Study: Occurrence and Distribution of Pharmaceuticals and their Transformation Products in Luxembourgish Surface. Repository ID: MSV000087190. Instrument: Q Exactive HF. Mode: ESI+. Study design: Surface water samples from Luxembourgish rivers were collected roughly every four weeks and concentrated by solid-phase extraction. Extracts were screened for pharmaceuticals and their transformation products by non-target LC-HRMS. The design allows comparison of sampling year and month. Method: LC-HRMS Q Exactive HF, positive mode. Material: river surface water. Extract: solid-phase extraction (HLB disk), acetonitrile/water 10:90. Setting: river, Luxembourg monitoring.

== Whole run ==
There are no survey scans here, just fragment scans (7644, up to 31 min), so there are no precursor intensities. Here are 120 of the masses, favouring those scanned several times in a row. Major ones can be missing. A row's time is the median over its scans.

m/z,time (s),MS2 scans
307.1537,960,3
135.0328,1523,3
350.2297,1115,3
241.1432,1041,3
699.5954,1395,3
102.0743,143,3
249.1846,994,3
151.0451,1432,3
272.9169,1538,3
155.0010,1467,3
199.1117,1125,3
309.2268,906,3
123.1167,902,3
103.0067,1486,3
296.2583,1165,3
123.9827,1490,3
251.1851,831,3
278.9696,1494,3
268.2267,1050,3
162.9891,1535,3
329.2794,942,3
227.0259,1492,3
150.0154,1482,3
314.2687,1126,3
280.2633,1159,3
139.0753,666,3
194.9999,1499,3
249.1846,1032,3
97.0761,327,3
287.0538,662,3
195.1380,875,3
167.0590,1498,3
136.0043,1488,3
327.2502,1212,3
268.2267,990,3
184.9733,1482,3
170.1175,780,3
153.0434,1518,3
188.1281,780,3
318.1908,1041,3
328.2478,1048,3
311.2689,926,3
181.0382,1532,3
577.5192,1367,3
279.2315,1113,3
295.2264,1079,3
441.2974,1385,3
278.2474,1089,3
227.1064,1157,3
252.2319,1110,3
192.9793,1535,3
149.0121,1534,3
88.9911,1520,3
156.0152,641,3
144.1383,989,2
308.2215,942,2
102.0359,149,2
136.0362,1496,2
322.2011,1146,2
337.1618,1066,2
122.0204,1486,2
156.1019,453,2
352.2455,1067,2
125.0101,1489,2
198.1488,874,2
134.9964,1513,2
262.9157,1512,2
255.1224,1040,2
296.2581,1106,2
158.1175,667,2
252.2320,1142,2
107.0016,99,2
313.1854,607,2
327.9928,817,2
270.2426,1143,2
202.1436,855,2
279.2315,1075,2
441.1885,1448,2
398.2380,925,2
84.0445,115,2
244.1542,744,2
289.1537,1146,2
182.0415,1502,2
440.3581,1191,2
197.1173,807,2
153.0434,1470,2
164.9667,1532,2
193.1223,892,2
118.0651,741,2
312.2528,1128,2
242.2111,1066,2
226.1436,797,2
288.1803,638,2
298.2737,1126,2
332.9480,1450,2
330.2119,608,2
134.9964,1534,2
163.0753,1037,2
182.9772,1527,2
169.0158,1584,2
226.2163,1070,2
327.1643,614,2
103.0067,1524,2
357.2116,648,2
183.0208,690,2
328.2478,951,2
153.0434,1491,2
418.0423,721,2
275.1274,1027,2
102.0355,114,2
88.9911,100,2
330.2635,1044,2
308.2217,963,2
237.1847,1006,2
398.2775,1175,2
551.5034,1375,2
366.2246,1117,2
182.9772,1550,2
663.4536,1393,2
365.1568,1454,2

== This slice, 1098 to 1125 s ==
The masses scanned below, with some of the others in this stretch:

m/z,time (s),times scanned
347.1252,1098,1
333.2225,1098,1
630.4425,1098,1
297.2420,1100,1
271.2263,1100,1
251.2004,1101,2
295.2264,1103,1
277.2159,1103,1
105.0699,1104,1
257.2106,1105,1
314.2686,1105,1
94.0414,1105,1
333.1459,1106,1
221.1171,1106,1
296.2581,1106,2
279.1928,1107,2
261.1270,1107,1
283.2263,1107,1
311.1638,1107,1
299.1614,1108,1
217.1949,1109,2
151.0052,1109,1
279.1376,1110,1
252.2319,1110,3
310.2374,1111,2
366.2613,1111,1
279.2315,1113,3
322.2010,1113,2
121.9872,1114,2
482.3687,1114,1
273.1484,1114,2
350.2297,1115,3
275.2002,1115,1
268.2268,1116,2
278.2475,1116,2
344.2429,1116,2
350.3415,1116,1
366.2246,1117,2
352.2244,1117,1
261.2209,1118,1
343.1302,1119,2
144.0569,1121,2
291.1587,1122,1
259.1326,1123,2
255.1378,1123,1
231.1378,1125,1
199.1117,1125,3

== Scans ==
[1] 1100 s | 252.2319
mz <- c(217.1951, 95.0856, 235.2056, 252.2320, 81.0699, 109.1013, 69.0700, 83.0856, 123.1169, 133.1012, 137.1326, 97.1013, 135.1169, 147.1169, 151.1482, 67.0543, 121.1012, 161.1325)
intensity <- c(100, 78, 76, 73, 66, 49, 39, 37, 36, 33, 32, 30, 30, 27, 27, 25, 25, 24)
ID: Likely formula C16H29NO ([M+H]+, ion C16H30NO+).
Assigned peaks: 252.2320 C16H30NO+ precursor | 235.2056 C16H27O+ loss of NH3 | 217.1951 C16H25+ loss of H2O + NH3 | 151.1482 C11H19+ | 137.1326 C10H17+ | 135.1169 C10H15+ | 133.1012 C10H13+ | 123.1169 C9H15+ | 121.1012 C9H13+ | 109.1013 C8H13+ | 97.1013 C7H13+ | 95.0856 C7H11+ | 83.0856 C6H11+ | 81.0699 C6H9+ | 69.0700 C5H9+ | 67.0543 C5H7+

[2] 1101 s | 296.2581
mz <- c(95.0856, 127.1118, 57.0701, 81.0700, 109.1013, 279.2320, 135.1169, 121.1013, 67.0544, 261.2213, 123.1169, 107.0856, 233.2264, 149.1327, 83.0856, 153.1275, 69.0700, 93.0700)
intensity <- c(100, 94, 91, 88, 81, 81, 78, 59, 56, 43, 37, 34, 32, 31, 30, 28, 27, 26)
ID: Ion formula C18H34NO2+; adduct and structure open.
Assigned peaks: 279.2320 C18H31O2+ loss of NH3 | 261.2213 C18H29O+ loss of H2O + NH3 | 233.2264 C17H29+ loss of CH5NO2 | 153.1275 C10H17O+ | 149.1327 C11H17+ | 135.1169 C10H15+ | 127.1118 C8H15O+ | 123.1169 C9H15+ | 121.1013 C9H13+ | 109.1013 C8H13+ | 107.0856 C8H11+ | 95.0856 C7H11+ | 93.0700 C7H9+ | 83.0856 C6H11+ | 81.0700 C6H9+ | 69.0700 C5H9+ | 67.0544 C5H7+ | 57.0701 C4H9+

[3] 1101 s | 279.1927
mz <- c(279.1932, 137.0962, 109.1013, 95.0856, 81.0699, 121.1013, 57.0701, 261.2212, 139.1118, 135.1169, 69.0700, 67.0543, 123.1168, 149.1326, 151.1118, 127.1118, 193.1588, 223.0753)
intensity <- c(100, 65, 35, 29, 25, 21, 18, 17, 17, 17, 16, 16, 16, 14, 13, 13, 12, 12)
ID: Ion formula probably C15H28NaO3+. Another ion of the same compound would help confirm this.
Assigned peaks: 279.1932 C15H28NaO3+ precursor | 193.1588 C13H21O+ | 151.1118 C10H15O+ | 149.1326 C11H17+ | 139.1118 C9H15O+ | 137.0962 C9H13O+ | 135.1169 C10H15+ | 127.1118 C8H15O+ | 123.1168 C9H15+ | 121.1013 C9H13+ | 109.1013 C8H13+ | 95.0856 C7H11+ | 81.0699 C6H9+ | 69.0700 C5H9+ | 67.0543 C5H7+ | 57.0701 C4H9+

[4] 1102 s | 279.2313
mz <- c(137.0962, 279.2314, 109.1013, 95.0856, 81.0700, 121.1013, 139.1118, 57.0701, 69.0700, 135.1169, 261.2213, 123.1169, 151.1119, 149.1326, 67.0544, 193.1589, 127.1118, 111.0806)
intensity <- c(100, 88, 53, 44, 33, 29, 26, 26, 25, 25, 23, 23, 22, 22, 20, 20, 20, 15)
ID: Ion formula C18H31O2+; adduct and structure open.
Assigned peaks: 279.2314 C18H31O2+ precursor | 261.2213 C18H29O+ loss of H2O | 193.1589 C13H21O+ loss of C5H10O | 151.1119 C10H15O+ | 149.1326 C11H17+ | 139.1118 C9H15O+ | 137.0962 C9H13O+ | 135.1169 C10H15+ | 127.1118 C8H15O+ | 123.1169 C9H15+ | 121.1013 C9H13+ | 111.0806 C7H11O+ | 109.1013 C8H13+ | 95.0856 C7H11+ | 81.0700 C6H9+ | 69.0700 C5H9+ | 67.0544 C5H7+ | 57.0701 C4H9+

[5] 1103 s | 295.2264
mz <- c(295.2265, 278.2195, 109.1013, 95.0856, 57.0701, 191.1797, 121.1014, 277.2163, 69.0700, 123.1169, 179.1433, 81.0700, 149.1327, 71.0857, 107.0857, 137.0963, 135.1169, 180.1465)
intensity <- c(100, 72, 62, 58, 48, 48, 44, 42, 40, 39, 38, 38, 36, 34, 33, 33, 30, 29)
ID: Ion formula C18H31O3+; adduct and structure open.
Assigned peaks: 295.2265 C18H31O3+ precursor | 277.2163 C18H29O2+ loss of H2O | 191.1797 C14H23+ | 179.1433 C12H19O+ | 149.1327 C11H17+ | 137.0963 C9H13O+ | 135.1169 C10H15+ | 123.1169 C9H15+ | 121.1014 C9H13+ | 109.1013 C8H13+ | 107.0857 C8H11+ | 95.0856 C7H11+ | 81.0700 C6H9+ | 71.0857 C5H11+ | 69.0700 C5H9+ | 57.0701 C4H9+

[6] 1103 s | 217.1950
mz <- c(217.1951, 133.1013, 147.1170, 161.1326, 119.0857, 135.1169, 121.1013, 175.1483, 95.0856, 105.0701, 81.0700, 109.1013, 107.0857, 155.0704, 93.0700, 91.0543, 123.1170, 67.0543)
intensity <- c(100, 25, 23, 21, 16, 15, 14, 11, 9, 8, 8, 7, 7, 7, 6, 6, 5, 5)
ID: Ion formula C16H25+; adduct and structure open.
Assigned peaks: 217.1951 C16H25+ precursor | 175.1483 C13H19+ loss of C3H6 | 161.1326 C12H17+ loss of C4H8 | 147.1170 C11H15+ loss of C5H10 | 135.1169 C10H15+ loss of C6H10 | 133.1013 C10H13+ loss of C6H12 | 123.1170 C9H15+ loss of C7H10 | 121.1013 C9H13+ loss of C7H12 | 119.0857 C9H11+ loss of C7H14 | 109.1013 C8H13+ | 107.0857 C8H11+ | 105.0701 C8H9+ | 95.0856 C7H11+ | 93.0700 C7H9+ | 91.0543 C7H7+ | 81.0700 C6H9+ | 67.0543 C5H7+

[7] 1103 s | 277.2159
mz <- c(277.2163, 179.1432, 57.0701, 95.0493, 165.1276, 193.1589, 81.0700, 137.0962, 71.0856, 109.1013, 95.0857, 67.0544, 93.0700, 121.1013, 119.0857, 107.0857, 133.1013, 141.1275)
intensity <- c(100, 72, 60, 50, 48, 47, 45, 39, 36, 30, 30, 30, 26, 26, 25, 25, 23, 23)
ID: Ion formula C18H29O2+; adduct and structure open.
Assigned peaks: 277.2163 C18H29O2+ precursor | 193.1589 C13H21O+ loss of C5H8O | 179.1432 C12H19O+ loss of C6H10O | 165.1276 C11H17O+ | 141.1275 C9H17O+ | 137.0962 C9H13O+ | 133.1013 C10H13+ | 121.1013 C9H13+ | 119.0857 C9H11+ | 109.1013 C8H13+ | 107.0857 C8H11+ | 95.0857 C7H11+ | 95.0493 C6H7O+ | 93.0700 C7H9+ | 81.0700 C6H9+ | 71.0856 C5H11+ | 67.0544 C5H7+ | 57.0701 C4H9+

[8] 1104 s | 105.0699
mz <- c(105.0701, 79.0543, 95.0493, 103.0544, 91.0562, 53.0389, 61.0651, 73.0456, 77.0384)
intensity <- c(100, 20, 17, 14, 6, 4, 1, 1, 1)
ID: Ion formula C8H9+; adduct and structure open. Possibly formed in the source.

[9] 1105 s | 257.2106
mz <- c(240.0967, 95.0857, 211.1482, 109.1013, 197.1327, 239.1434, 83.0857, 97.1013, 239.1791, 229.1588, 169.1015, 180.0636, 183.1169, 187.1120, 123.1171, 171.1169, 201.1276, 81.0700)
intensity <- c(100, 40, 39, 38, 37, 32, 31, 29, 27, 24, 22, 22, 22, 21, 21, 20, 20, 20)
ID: Ion formula C15H29O3+; adduct and structure open. This scan alone may not settle the call.

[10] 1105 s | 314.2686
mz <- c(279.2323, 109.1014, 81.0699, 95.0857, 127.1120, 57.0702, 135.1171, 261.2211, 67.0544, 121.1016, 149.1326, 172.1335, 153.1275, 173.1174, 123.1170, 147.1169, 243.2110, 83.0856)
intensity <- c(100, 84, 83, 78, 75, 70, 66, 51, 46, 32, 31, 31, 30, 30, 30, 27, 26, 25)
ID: Ion formula C18H36NO3+; adduct and structure open.
Assigned peaks: 279.2323 C18H31O2+ loss of H2O + NH3 | 261.2211 C18H29O+ loss of 2 H2O + NH3 | 243.2110 C18H27+ | 173.1174 C9H17O3+ | 172.1335 C9H18NO2+ | 153.1275 C10H17O+ | 149.1326 C11H17+ | 147.1169 C11H15+ | 135.1171 C10H15+ | 127.1120 C8H15O+ | 123.1170 C9H15+ | 121.1016 C9H13+ | 109.1014 C8H13+ | 95.0857 C7H11+ | 83.0856 C6H11+ | 81.0699 C6H9+ | 67.0544 C5H7+ | 57.0702 C4H9+

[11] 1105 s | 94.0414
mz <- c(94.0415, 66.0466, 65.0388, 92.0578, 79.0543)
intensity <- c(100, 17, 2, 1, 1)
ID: Neutral losses: CO to 66.0466. Fragments with one fitting formula: 65.0388 C5H5+. No confident formula. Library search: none.

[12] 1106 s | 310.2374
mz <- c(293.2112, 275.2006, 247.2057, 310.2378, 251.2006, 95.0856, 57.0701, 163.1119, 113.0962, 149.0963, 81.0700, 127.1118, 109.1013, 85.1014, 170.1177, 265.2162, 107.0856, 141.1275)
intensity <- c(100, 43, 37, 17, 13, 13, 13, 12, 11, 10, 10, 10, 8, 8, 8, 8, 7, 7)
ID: Ion formula C18H32NO3+; adduct and structure open.
Assigned peaks: 310.2378 C18H32NO3+ precursor | 293.2112 C18H29O3+ loss of NH3 | 275.2006 C18H27O2+ loss of H2O + NH3 | 265.2162 C17H29O2+ loss of CH3NO | 251.2006 C16H27O2+ loss of C2H5NO | 247.2057 C17H27O+ loss of CH5NO2 | 170.1177 C9H16NO2+ | 163.1119 C11H15O+ | 149.0963 C10H13O+ | 141.1275 C9H17O+ | 127.1118 C8H15O+ | 113.0962 C7H13O+ | 109.1013 C8H13+ | 107.0856 C8H11+ | 95.0856 C7H11+ | 85.1014 C6H13+ | 81.0700 C6H9+ | 57.0701 C4H9+

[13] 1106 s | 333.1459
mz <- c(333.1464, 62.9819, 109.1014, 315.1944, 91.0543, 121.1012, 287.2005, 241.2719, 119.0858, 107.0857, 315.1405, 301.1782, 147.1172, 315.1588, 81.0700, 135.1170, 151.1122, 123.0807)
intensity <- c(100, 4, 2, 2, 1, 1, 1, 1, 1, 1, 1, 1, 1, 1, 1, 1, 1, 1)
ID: Ion formula C20H22NaO3+; adduct and structure open. Another ion of the same compound would help confirm this.
Assigned peaks: 333.1464 C20H22NaO3+ precursor | 151.1122 C10H15O+ | 147.1172 C11H15+ | 135.1170 C10H15+ | 123.0807 C8H11O+ | 121.1012 C9H13+ | 119.0858 C9H11+ | 109.1014 C8H13+ | 107.0857 C8H11+ | 91.0543 C7H7+ | 81.0700 C6H9+

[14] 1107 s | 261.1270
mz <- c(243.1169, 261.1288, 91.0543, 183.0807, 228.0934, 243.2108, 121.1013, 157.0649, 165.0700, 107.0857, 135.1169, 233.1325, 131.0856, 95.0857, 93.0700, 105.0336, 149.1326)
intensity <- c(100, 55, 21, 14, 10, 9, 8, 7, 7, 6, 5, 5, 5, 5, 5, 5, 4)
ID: Ion formula C19H17O+; adduct and structure open.
Assigned peaks: 261.1288 C19H17O+ precursor | 243.1169 C19H15+ loss of H2O | 233.1325 C18H17+ loss of CO | 183.0807 C13H11O+ loss of C6H6 | 165.0700 C13H9+ loss of C6H8O | 157.0649 C11H9O+ | 131.0856 C10H11+ | 107.0857 C8H11+ | 105.0336 C7H5O+ | 95.0857 C7H11+ | 93.0700 C7H9+ | 91.0543 C7H7+

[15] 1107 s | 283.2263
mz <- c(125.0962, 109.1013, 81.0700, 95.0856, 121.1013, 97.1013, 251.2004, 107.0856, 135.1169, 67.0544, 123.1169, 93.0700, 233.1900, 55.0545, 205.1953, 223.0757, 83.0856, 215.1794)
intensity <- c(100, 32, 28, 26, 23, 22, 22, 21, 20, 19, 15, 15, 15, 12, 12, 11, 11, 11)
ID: A weak lead: FA 16:2;O methyl ester, C17H30O3, [M+H]+.
Assigned peaks: 251.2004 C16H27O2+ loss of CH4O | 233.1900 C16H25O+ | 215.1794 C16H23+ | 205.1953 C15H25+ loss of C2H6O3 | 135.1169 C10H15+ | 125.0962 C8H13O+ | 123.1169 C9H15+ | 121.1013 C9H13+ | 109.1013 C8H13+ | 107.0856 C8H11+ | 97.1013 C7H13+ | 95.0856 C7H11+ | 93.0700 C7H9+ | 83.0856 C6H11+ | 81.0700 C6H9+ | 67.0544 C5H7+ | 55.0545 C4H7+

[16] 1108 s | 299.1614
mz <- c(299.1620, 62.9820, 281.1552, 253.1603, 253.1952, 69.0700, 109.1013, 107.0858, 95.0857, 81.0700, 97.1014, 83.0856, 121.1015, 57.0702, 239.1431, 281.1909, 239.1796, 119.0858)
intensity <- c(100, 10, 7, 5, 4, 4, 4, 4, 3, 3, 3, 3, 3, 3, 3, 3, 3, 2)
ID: Ion formula probably C17H24NaO3+. Another ion of the same compound would help confirm this.
Assigned peaks: 299.1620 C17H24NaO3+ precursor | 239.1431 C17H19O+ | 121.1015 C9H13+ | 119.0858 C9H11+ | 109.1013 C8H13+ | 107.0858 C8H11+ | 97.1014 C7H13+ | 95.0857 C7H11+ | 83.0856 C6H11+ | 81.0700 C6H9+ | 69.0700 C5H9+ | 57.0702 C4H9+

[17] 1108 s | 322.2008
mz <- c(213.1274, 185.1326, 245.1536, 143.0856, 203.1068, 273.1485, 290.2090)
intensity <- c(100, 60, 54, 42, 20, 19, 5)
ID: Likely formula C18H24O4 ([M+NH4]+, ion C18H28NO4+).
Assigned peaks: 273.1485 C17H21O3+ | 245.1536 C16H21O2+ loss of C2H7NO2 | 213.1274 C15H17O+ | 203.1068 C13H15O2+ | 185.1326 C14H17+ | 143.0856 C11H11+

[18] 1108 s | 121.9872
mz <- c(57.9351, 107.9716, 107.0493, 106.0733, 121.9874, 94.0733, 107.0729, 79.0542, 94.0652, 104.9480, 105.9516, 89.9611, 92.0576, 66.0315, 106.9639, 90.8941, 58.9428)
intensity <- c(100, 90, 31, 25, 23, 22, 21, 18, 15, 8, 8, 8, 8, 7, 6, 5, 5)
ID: Likely inorganic or metal-containing ion. This scan alone may not settle the call.

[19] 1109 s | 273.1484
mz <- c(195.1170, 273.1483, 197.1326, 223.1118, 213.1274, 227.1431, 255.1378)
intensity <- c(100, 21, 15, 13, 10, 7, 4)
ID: Ion formula C17H21O3+; adduct and structure open.
Assigned peaks: 273.1483 C17H21O3+ precursor | 255.1378 C17H19O2+ loss of H2O | 227.1431 C16H19O+ loss of CH2O2 | 223.1118 C16H15O+ | 213.1274 C15H17O+ loss of C2H4O2 | 197.1326 C15H17+ loss of C2H4O3 | 195.1170 C15H15+ loss of C2H6O3

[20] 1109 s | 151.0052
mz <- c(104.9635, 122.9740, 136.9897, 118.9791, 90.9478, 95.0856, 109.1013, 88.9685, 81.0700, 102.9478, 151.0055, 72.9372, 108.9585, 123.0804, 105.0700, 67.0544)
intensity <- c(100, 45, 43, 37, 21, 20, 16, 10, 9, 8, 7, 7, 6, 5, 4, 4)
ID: Likely inorganic or metal-containing ion.

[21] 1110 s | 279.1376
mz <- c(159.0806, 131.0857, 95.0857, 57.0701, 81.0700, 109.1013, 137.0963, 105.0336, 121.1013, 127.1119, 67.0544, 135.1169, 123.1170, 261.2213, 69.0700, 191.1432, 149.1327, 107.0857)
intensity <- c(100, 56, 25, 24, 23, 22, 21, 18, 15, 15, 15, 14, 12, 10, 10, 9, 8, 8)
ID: Ion formula probably C19H19O2+.
Assigned peaks: 159.0806 C11H11O+ | 137.0963 C9H13O+ | 131.0857 C10H11+ | 121.1013 C9H13+ | 109.1013 C8H13+ | 107.0857 C8H11+ | 105.0336 C7H5O+ | 95.0857 C7H11+ | 81.0700 C6H9+ | 69.0700 C5H9+ | 67.0544 C5H7+ | 57.0701 C4H9+

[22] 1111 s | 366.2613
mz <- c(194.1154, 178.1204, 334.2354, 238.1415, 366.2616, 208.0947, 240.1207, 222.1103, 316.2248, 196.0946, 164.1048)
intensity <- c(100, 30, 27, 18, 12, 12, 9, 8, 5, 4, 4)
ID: Ion formula probably C19H37NNaO4+.
Assigned peaks: 366.2616 C19H37NNaO4+ precursor | 334.2354 C18H33NNaO3+ loss of CH4O | 240.1207 C10H19NNaO4+ | 238.1415 C11H21NNaO3+ | 222.1103 C10H17NNaO3+ | 208.0947 C9H15NNaO3+ | 196.0946 C8H15NNaO3+ | 194.1154 C9H17NNaO2+ | 178.1204 C9H17NNaO+ | 164.1048 C8H15NNaO+

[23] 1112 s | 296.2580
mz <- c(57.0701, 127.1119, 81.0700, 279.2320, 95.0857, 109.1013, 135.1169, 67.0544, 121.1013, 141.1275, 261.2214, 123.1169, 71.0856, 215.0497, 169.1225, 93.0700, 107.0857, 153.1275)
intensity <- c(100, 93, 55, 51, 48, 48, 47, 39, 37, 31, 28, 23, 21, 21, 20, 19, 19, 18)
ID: Ion formula C18H34NO2+; adduct and structure open.
Assigned peaks: 279.2320 C18H31O2+ loss of NH3 | 261.2214 C18H29O+ loss of H2O + NH3 | 169.1225 C10H17O2+ | 153.1275 C10H17O+ | 141.1275 C9H17O+ | 135.1169 C10H15+ | 127.1119 C8H15O+ | 123.1169 C9H15+ | 121.1013 C9H13+ | 109.1013 C8H13+ | 107.0857 C8H11+ | 95.0857 C7H11+ | 93.0700 C7H9+ | 81.0700 C6H9+ | 71.0856 C5H11+ | 67.0544 C5H7+ | 57.0701 C4H9+

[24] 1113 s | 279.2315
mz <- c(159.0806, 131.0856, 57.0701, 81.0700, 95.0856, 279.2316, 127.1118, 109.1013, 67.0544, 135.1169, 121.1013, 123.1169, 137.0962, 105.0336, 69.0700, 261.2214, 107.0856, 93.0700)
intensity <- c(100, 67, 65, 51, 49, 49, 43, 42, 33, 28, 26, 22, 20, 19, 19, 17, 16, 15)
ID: Ion formula C18H31O2+; adduct and structure open.
Assigned peaks: 279.2316 C18H31O2+ precursor | 261.2214 C18H29O+ loss of H2O | 137.0962 C9H13O+ | 135.1169 C10H15+ | 131.0856 C10H11+ | 127.1118 C8H15O+ | 123.1169 C9H15+ | 121.1013 C9H13+ | 109.1013 C8H13+ | 107.0856 C8H11+ | 105.0336 C7H5O+ | 95.0856 C7H11+ | 93.0700 C7H9+ | 81.0700 C6H9+ | 69.0700 C5H9+ | 67.0544 C5H7+ | 57.0701 C4H9+

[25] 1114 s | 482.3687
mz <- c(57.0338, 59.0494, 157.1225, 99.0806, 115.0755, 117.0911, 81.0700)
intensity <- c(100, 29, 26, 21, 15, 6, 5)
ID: Likely formula C24H48O8 ([M+NH4]+, ion C24H52NO8+).
Structure candidates for C24H48O8 [M+NH4]+, most likely first: 0.22 C=CCOCC(C)OCC(C)OCC(C)OCC(C)OCC(C)OCC(C)OCC(C)O (in silico) | 0.78 not listed
Assigned peaks: 157.1225 C9H17O2+ | 117.0911 C6H13O2+ | 115.0755 C6H11O2+ | 99.0806 C6H11O+ | 81.0700 C6H9+ | 59.0494 C3H7O+ | 57.0338 C3H5O+

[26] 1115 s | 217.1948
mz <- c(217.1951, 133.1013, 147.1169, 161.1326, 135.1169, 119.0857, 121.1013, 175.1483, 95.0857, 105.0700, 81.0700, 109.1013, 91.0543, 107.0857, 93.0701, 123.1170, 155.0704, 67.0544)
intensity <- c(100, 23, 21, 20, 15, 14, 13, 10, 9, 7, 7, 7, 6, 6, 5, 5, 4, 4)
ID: Ion formula C16H25+; adduct and structure open.
Assigned peaks: 217.1951 C16H25+ precursor | 175.1483 C13H19+ loss of C3H6 | 161.1326 C12H17+ loss of C4H8 | 147.1169 C11H15+ loss of C5H10 | 135.1169 C10H15+ loss of C6H10 | 133.1013 C10H13+ loss of C6H12 | 123.1170 C9H15+ loss of C7H10 | 121.1013 C9H13+ loss of C7H12 | 119.0857 C9H11+ loss of C7H14 | 109.1013 C8H13+ | 107.0857 C8H11+ | 105.0700 C8H9+ | 95.0857 C7H11+ | 93.0701 C7H9+ | 91.0543 C7H7+ | 81.0700 C6H9+ | 67.0544 C5H7+

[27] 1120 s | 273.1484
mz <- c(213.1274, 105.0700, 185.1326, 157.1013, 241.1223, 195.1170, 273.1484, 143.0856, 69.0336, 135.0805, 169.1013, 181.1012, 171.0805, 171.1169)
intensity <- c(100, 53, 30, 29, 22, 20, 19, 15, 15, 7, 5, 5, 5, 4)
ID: Ion formula C17H21O3+; adduct and structure open.
Assigned peaks: 273.1484 C17H21O3+ precursor | 241.1223 C16H17O2+ loss of CH4O | 213.1274 C15H17O+ loss of C2H4O2 | 195.1170 C15H15+ loss of C2H6O3 | 185.1326 C14H17+ loss of C3H4O3 | 181.1012 C14H13+ loss of C3H8O3 | 171.1169 C13H15+ | 171.0805 C12H11O+ | 169.1013 C13H13+ | 157.1013 C12H13+ | 143.0856 C11H11+ | 135.0805 C9H11O+ | 105.0700 C8H9+ | 69.0336 C4H5O+

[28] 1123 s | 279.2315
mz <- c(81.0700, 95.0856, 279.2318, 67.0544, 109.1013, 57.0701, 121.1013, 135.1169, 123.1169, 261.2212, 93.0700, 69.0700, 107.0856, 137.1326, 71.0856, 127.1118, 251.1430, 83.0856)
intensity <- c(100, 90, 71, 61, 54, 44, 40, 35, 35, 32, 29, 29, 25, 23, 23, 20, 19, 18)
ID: Ion formula C18H31O2+; adduct and structure open. Class: Fatty Acyls.
Assigned peaks: 279.2318 C18H31O2+ precursor | 261.2212 C18H29O+ loss of H2O | 137.1326 C10H17+ | 135.1169 C10H15+ | 127.1118 C8H15O+ | 123.1169 C9H15+ | 121.1013 C9H13+ | 109.1013 C8H13+ | 107.0856 C8H11+ | 95.0856 C7H11+ | 93.0700 C7H9+ | 83.0856 C6H11+ | 81.0700 C6H9+ | 71.0856 C5H11+ | 69.0700 C5H9+ | 67.0544 C5H7+ | 57.0701 C4H9+

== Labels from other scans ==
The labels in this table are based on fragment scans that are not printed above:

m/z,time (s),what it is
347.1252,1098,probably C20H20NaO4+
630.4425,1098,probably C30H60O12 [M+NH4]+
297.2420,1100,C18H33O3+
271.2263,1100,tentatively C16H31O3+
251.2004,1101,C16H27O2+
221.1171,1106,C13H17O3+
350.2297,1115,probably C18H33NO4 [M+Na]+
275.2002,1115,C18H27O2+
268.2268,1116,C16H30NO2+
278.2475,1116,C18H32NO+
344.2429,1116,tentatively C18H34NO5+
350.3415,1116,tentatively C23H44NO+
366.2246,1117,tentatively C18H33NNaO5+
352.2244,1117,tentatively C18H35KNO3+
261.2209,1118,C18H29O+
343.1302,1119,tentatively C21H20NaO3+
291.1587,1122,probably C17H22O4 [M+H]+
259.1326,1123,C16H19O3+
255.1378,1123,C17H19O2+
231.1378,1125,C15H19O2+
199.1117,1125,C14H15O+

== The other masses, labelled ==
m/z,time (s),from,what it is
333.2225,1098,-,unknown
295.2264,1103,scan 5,C18H31O3+
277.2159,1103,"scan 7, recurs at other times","C18H29O2+ (perhaps background, or a peak's tail)"
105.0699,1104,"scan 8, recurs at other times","probably C8H9+ (perhaps background, or a peak's tail)"
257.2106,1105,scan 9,probably C15H29O3+
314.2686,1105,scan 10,C18H36NO3+
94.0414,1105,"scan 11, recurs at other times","unknown (perhaps background, or a peak's tail)"
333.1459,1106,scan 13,probably C20H22NaO3+
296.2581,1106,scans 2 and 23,C18H34NO2+
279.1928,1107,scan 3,tentatively C15H28NaO3+
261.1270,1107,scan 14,C19H17O+
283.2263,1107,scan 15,"tentatively FA 16:2;O methyl ester, C17H30O3 [M+H]+"
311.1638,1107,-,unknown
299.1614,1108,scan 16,tentatively C17H24NaO3+
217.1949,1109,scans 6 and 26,C16H25+
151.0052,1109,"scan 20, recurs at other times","probably an inorganic or metal-containing ion (perhaps background, or a peak's tail)"
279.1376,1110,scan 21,tentatively C19H19O2+
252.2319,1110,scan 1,probably C16H29NO [M+H]+
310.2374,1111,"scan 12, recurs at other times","C18H32NO3+ (perhaps background, or a peak's tail)"
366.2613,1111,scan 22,tentatively C19H37NNaO4+
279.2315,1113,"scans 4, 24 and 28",C18H31O2+
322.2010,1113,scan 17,probably C18H24O4 [M+NH4]+
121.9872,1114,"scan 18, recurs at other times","probably an inorganic or metal-containing ion (perhaps background, or a peak's tail)"
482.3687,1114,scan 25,probably C24H48O8 [M+NH4]+
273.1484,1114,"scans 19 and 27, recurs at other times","C17H21O3+ (perhaps background, or a peak's tail)"
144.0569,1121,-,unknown